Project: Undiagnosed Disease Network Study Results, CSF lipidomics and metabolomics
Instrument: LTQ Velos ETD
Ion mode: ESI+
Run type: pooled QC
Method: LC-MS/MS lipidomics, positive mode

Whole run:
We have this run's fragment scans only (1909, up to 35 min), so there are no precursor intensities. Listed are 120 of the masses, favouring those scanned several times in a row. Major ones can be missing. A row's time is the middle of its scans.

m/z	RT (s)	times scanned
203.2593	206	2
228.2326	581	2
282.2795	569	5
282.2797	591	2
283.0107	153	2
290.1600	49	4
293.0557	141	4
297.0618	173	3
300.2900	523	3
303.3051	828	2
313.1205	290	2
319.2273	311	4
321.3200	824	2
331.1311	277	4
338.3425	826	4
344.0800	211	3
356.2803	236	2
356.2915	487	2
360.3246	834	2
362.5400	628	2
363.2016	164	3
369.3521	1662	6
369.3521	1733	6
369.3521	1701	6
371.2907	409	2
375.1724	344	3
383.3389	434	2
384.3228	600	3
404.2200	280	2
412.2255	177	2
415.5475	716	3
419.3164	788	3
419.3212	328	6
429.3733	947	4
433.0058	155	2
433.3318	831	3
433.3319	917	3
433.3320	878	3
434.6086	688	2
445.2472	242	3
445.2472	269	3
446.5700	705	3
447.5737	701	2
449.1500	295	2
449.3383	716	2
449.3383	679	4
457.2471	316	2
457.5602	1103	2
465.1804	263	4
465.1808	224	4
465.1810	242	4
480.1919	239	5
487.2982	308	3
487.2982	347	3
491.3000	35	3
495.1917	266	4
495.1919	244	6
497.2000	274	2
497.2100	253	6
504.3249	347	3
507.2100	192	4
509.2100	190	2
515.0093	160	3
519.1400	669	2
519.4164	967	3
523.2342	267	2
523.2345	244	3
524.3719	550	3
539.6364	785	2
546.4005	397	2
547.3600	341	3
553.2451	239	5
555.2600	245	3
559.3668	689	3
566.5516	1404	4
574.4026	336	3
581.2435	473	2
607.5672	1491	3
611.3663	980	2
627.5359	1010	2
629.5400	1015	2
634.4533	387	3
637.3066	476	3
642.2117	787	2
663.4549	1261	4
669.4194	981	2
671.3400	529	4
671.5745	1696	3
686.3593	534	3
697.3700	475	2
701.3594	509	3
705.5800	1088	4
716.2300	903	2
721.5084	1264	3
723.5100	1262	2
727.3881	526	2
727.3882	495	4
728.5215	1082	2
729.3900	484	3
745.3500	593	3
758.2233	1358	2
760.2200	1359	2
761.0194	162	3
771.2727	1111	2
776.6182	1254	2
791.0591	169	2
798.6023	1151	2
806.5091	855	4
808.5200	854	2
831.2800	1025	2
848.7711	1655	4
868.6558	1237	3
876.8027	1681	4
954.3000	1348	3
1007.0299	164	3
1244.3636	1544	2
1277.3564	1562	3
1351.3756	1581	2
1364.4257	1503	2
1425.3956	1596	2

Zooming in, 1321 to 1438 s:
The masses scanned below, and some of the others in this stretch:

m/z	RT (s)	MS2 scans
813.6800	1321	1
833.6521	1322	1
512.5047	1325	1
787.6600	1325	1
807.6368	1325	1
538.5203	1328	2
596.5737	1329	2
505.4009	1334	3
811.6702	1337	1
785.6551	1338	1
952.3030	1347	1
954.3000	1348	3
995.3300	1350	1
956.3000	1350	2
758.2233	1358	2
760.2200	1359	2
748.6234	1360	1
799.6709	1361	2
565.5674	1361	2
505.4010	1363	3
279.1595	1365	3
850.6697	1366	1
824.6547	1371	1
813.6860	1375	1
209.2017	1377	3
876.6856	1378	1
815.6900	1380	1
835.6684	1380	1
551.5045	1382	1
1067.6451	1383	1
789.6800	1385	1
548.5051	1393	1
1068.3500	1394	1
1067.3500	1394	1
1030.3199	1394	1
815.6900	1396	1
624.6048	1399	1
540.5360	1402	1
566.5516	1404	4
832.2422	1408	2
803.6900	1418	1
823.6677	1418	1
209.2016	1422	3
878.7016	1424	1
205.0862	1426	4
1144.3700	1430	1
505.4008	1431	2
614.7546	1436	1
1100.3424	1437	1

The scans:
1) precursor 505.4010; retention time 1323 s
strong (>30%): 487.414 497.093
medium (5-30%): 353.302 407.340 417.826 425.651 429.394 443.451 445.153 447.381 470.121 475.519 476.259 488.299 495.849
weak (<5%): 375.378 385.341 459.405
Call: Tentative composition C30H53N2O4+. This scan alone may not settle the call.

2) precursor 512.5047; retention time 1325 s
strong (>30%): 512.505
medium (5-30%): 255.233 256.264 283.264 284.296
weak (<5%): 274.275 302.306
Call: Ion formula C32H66NO3+; adduct and structure open.
Assigned peaks:
- 255.233: C16H31O2+
- 256.264: C16H34NO+
- 274.275: C16H36NO2+
- 283.264: C18H35O2+
- 284.296: C18H38NO+
- 302.306: C18H40NO2+
- 512.505: precursor

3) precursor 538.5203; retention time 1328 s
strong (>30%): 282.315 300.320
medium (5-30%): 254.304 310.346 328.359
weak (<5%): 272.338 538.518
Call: Ion formula C34H68NO3+; adduct and structure open. This scan alone may not settle the call.

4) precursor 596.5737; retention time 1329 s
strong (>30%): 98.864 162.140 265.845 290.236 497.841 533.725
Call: Reads as inorganic or metal-containing ion.

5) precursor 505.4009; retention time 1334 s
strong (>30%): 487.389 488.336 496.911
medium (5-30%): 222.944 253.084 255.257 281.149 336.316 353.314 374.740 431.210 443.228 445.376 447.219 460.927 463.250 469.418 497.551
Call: Tentative composition C30H53N2O4+. This scan alone may not settle the call.

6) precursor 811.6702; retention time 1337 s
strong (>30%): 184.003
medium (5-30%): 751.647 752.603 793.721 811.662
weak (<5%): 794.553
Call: Tentative composition C47H92N2O6P+. This scan alone may not settle the call.

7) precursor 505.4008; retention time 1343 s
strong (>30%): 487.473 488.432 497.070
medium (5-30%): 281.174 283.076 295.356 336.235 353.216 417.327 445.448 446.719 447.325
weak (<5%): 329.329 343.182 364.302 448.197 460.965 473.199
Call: Tentative composition C30H53N2O4+. This scan alone may not settle the call.

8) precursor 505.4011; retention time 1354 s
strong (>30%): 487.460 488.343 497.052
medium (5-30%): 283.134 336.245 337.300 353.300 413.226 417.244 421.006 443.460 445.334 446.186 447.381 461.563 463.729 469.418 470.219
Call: Tentative composition C30H53N2O4+. This scan alone may not settle the call.

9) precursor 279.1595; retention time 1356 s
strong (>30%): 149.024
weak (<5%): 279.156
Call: Likely formula C16H22O4 ([M+H]+, ion C16H23O4+).
Assigned peaks:
- 149.024: C8H5O3+ (loss of C8H18O)

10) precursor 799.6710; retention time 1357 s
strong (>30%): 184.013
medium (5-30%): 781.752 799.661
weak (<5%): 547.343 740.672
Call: Likely formula C46H91N2O6P ([M+H]+, ion C46H92N2O6P+). This scan alone may not settle the call.

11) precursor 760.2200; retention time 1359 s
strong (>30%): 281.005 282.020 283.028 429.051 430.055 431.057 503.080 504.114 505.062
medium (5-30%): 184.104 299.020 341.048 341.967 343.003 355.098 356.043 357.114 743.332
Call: Reads as siloxane background ion. This scan alone may not settle the call.

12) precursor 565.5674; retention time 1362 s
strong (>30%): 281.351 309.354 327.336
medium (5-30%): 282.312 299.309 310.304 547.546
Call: Ion formula C36H73N2O2+; adduct and structure open. This scan alone may not settle the call. Much of the strong signal is not assigned to this ion.

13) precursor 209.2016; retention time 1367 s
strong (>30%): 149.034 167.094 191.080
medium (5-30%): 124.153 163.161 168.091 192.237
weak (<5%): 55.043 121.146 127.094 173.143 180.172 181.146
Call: Ion formula C13H25N2+; adduct and structure open. This scan alone may not settle the call.

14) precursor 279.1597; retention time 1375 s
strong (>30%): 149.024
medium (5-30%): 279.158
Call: Likely formula C16H22O4 ([M+H]+, ion C16H23O4+).
Assigned peaks:
- 149.024: C8H5O3+ (loss of C8H18O)
- 279.158: precursor
Chance of each structure for C16H22O4 [M+H]+:
- Dibutyl phthalate, CCCCOC(=O)c1ccccc1C(=O)OCCCC 0.27
- Octyl hydrogen phthalate, CCCCCCCCOC(=O)c1ccccc1C(=O)O 0.05
- Diisobutyl phthalate, CC(C)COC(=O)c1ccccc1C(=O)OCC(C)C 0.05
- none of these 0.63

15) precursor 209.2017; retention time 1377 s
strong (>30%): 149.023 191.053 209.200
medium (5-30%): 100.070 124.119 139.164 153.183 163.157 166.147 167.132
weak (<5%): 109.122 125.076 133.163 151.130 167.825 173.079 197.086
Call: Ion formula C13H25N2+; adduct and structure open. This scan alone may not settle the call.

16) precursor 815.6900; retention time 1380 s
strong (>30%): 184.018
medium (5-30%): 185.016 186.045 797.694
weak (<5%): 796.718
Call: Tentative composition C47H94N2O6P+. What was isolated is the M+2 isotope of that ion.

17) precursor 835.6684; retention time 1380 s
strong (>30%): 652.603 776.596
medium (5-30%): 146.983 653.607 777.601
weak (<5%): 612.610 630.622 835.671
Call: Likely formula C47H93N2O6P ([M+Na]+, ion C47H93N2NaO6P+).
Assigned peaks:
- 146.983: C2H5NaO4P+
- 776.596: C44H84NNaO6P+ (loss of C3H9N)
- 835.671: precursor

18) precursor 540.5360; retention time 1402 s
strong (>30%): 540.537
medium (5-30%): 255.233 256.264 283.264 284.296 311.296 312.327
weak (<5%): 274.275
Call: Ion formula C34H70NO3+; adduct and structure open.
Assigned peaks:
- 255.233: C16H31O2+
- 256.264: C16H34NO+
- 274.275: C16H36NO2+
- 283.264: C18H35O2+
- 284.296: C18H38NO+
- 311.296: C20H39O2+
- 312.327: C20H42NO+
- 540.537: precursor

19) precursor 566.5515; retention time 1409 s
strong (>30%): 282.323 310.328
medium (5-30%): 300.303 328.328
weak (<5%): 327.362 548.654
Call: Ion formula C36H72NO3+; adduct and structure open. This scan alone may not settle the call. Much of the strong signal is not assigned to this ion.

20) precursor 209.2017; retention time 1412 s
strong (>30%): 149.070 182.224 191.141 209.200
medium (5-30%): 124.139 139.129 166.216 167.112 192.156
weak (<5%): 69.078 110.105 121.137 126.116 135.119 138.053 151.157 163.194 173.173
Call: Ion formula C13H25N2+; adduct and structure open. This scan alone may not settle the call.

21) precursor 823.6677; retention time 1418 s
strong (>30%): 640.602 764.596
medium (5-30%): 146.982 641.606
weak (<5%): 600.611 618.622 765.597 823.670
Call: Likely formula C46H93N2O6P ([M+Na]+, ion C46H93N2NaO6P+). Class: Sphingolipids.
Assigned peaks:
- 146.982: C2H5NaO4P+
- 764.596: C43H84NNaO6P+ (loss of C3H9N)
- 823.670: precursor

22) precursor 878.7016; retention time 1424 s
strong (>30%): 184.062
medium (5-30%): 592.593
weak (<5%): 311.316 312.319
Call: Tentative composition C52H97NO7P+. Much of the strong signal is not assigned to this ion.

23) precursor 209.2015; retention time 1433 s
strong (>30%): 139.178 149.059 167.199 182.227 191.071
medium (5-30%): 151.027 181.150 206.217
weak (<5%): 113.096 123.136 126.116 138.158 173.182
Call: Tentative composition C13H25N2+. This scan alone may not settle the call.

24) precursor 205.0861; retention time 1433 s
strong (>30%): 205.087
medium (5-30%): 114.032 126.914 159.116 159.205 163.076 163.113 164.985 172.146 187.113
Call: Ion formula C12H13O3+; adduct and structure open. This scan alone may not settle the call.

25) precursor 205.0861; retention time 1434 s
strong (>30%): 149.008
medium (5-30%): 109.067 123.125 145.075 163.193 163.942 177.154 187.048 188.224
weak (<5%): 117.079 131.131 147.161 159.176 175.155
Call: Ion formula C12H13O3+; adduct and structure open. This scan alone may not settle the call. Much of the strong signal is not assigned to this ion.

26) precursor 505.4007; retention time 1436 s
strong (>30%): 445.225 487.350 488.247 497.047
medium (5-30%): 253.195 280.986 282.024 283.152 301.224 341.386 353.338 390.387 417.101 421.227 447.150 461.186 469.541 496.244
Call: Tentative composition C30H53N2O4+. This scan alone may not settle the call.

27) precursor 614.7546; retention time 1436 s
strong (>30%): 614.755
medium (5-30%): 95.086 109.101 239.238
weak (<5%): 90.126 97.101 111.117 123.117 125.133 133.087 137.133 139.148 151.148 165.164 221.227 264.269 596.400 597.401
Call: Fragments with one fitting formula: 165.164 C12H21+, 151.148 C11H19+, 139.148 C10H19+, 137.133 C10H17+, 133.087 C6H13O3+, 125.133 C9H17+, 123.117 C9H15+, 111.117 C8H15+, 109.101 C8H13+, 97.101 C7H13+, 95.086 C7H11+.

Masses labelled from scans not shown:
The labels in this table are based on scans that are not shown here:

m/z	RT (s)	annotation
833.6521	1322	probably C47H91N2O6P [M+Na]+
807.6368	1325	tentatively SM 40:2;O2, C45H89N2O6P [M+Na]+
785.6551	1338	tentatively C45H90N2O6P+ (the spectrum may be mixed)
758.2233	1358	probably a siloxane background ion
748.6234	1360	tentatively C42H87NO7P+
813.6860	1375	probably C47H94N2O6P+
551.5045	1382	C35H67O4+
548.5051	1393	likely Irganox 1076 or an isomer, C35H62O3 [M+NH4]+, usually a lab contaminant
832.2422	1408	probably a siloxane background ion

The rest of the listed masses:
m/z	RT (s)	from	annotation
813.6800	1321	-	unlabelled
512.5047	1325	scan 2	C32H66NO3+
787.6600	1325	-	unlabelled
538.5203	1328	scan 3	probably C34H68NO3+
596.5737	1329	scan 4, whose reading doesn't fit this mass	unlabelled
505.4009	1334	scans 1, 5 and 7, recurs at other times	tentatively C30H53N2O4+ (perhaps background, or a peak's tail)
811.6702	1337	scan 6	tentatively C47H92N2O6P+
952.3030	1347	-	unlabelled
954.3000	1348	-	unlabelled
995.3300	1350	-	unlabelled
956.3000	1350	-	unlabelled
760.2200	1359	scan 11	probably a siloxane background ion
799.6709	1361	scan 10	probably C46H91N2O6P [M+H]+
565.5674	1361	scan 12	probably C36H73N2O2+ (the spectrum may be mixed)
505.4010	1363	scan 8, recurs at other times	tentatively C30H53N2O4+ (perhaps background, or a peak's tail)
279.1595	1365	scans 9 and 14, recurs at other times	probably C16H22O4 [M+H]+ (perhaps background, or a peak's tail)
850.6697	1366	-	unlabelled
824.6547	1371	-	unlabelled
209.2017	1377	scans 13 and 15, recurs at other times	probably C13H25N2+ (perhaps background, or a peak's tail)
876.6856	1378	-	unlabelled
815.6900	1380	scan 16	perhaps an isotope peak of C47H94N2O6P+
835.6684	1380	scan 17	probably C47H93N2O6P [M+Na]+
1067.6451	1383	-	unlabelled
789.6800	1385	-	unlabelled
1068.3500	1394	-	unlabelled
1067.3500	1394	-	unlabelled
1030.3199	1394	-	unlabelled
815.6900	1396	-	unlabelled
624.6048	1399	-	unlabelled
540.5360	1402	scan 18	C34H70NO3+
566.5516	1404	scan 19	probably C36H72NO3+ (the spectrum may be mixed)
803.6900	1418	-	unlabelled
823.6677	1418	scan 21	probably C46H93N2O6P [M+Na]+
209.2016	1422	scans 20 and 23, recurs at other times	probably C13H25N2+ (perhaps background, or a peak's tail)
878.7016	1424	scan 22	tentatively C52H97NO7P+ (the spectrum may be mixed)
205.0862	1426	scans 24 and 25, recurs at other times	probably C12H13O3+ (perhaps background, or a peak's tail)
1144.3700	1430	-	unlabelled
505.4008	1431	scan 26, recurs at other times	tentatively C30H53N2O4+ (perhaps background, or a peak's tail)
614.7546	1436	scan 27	unlabelled
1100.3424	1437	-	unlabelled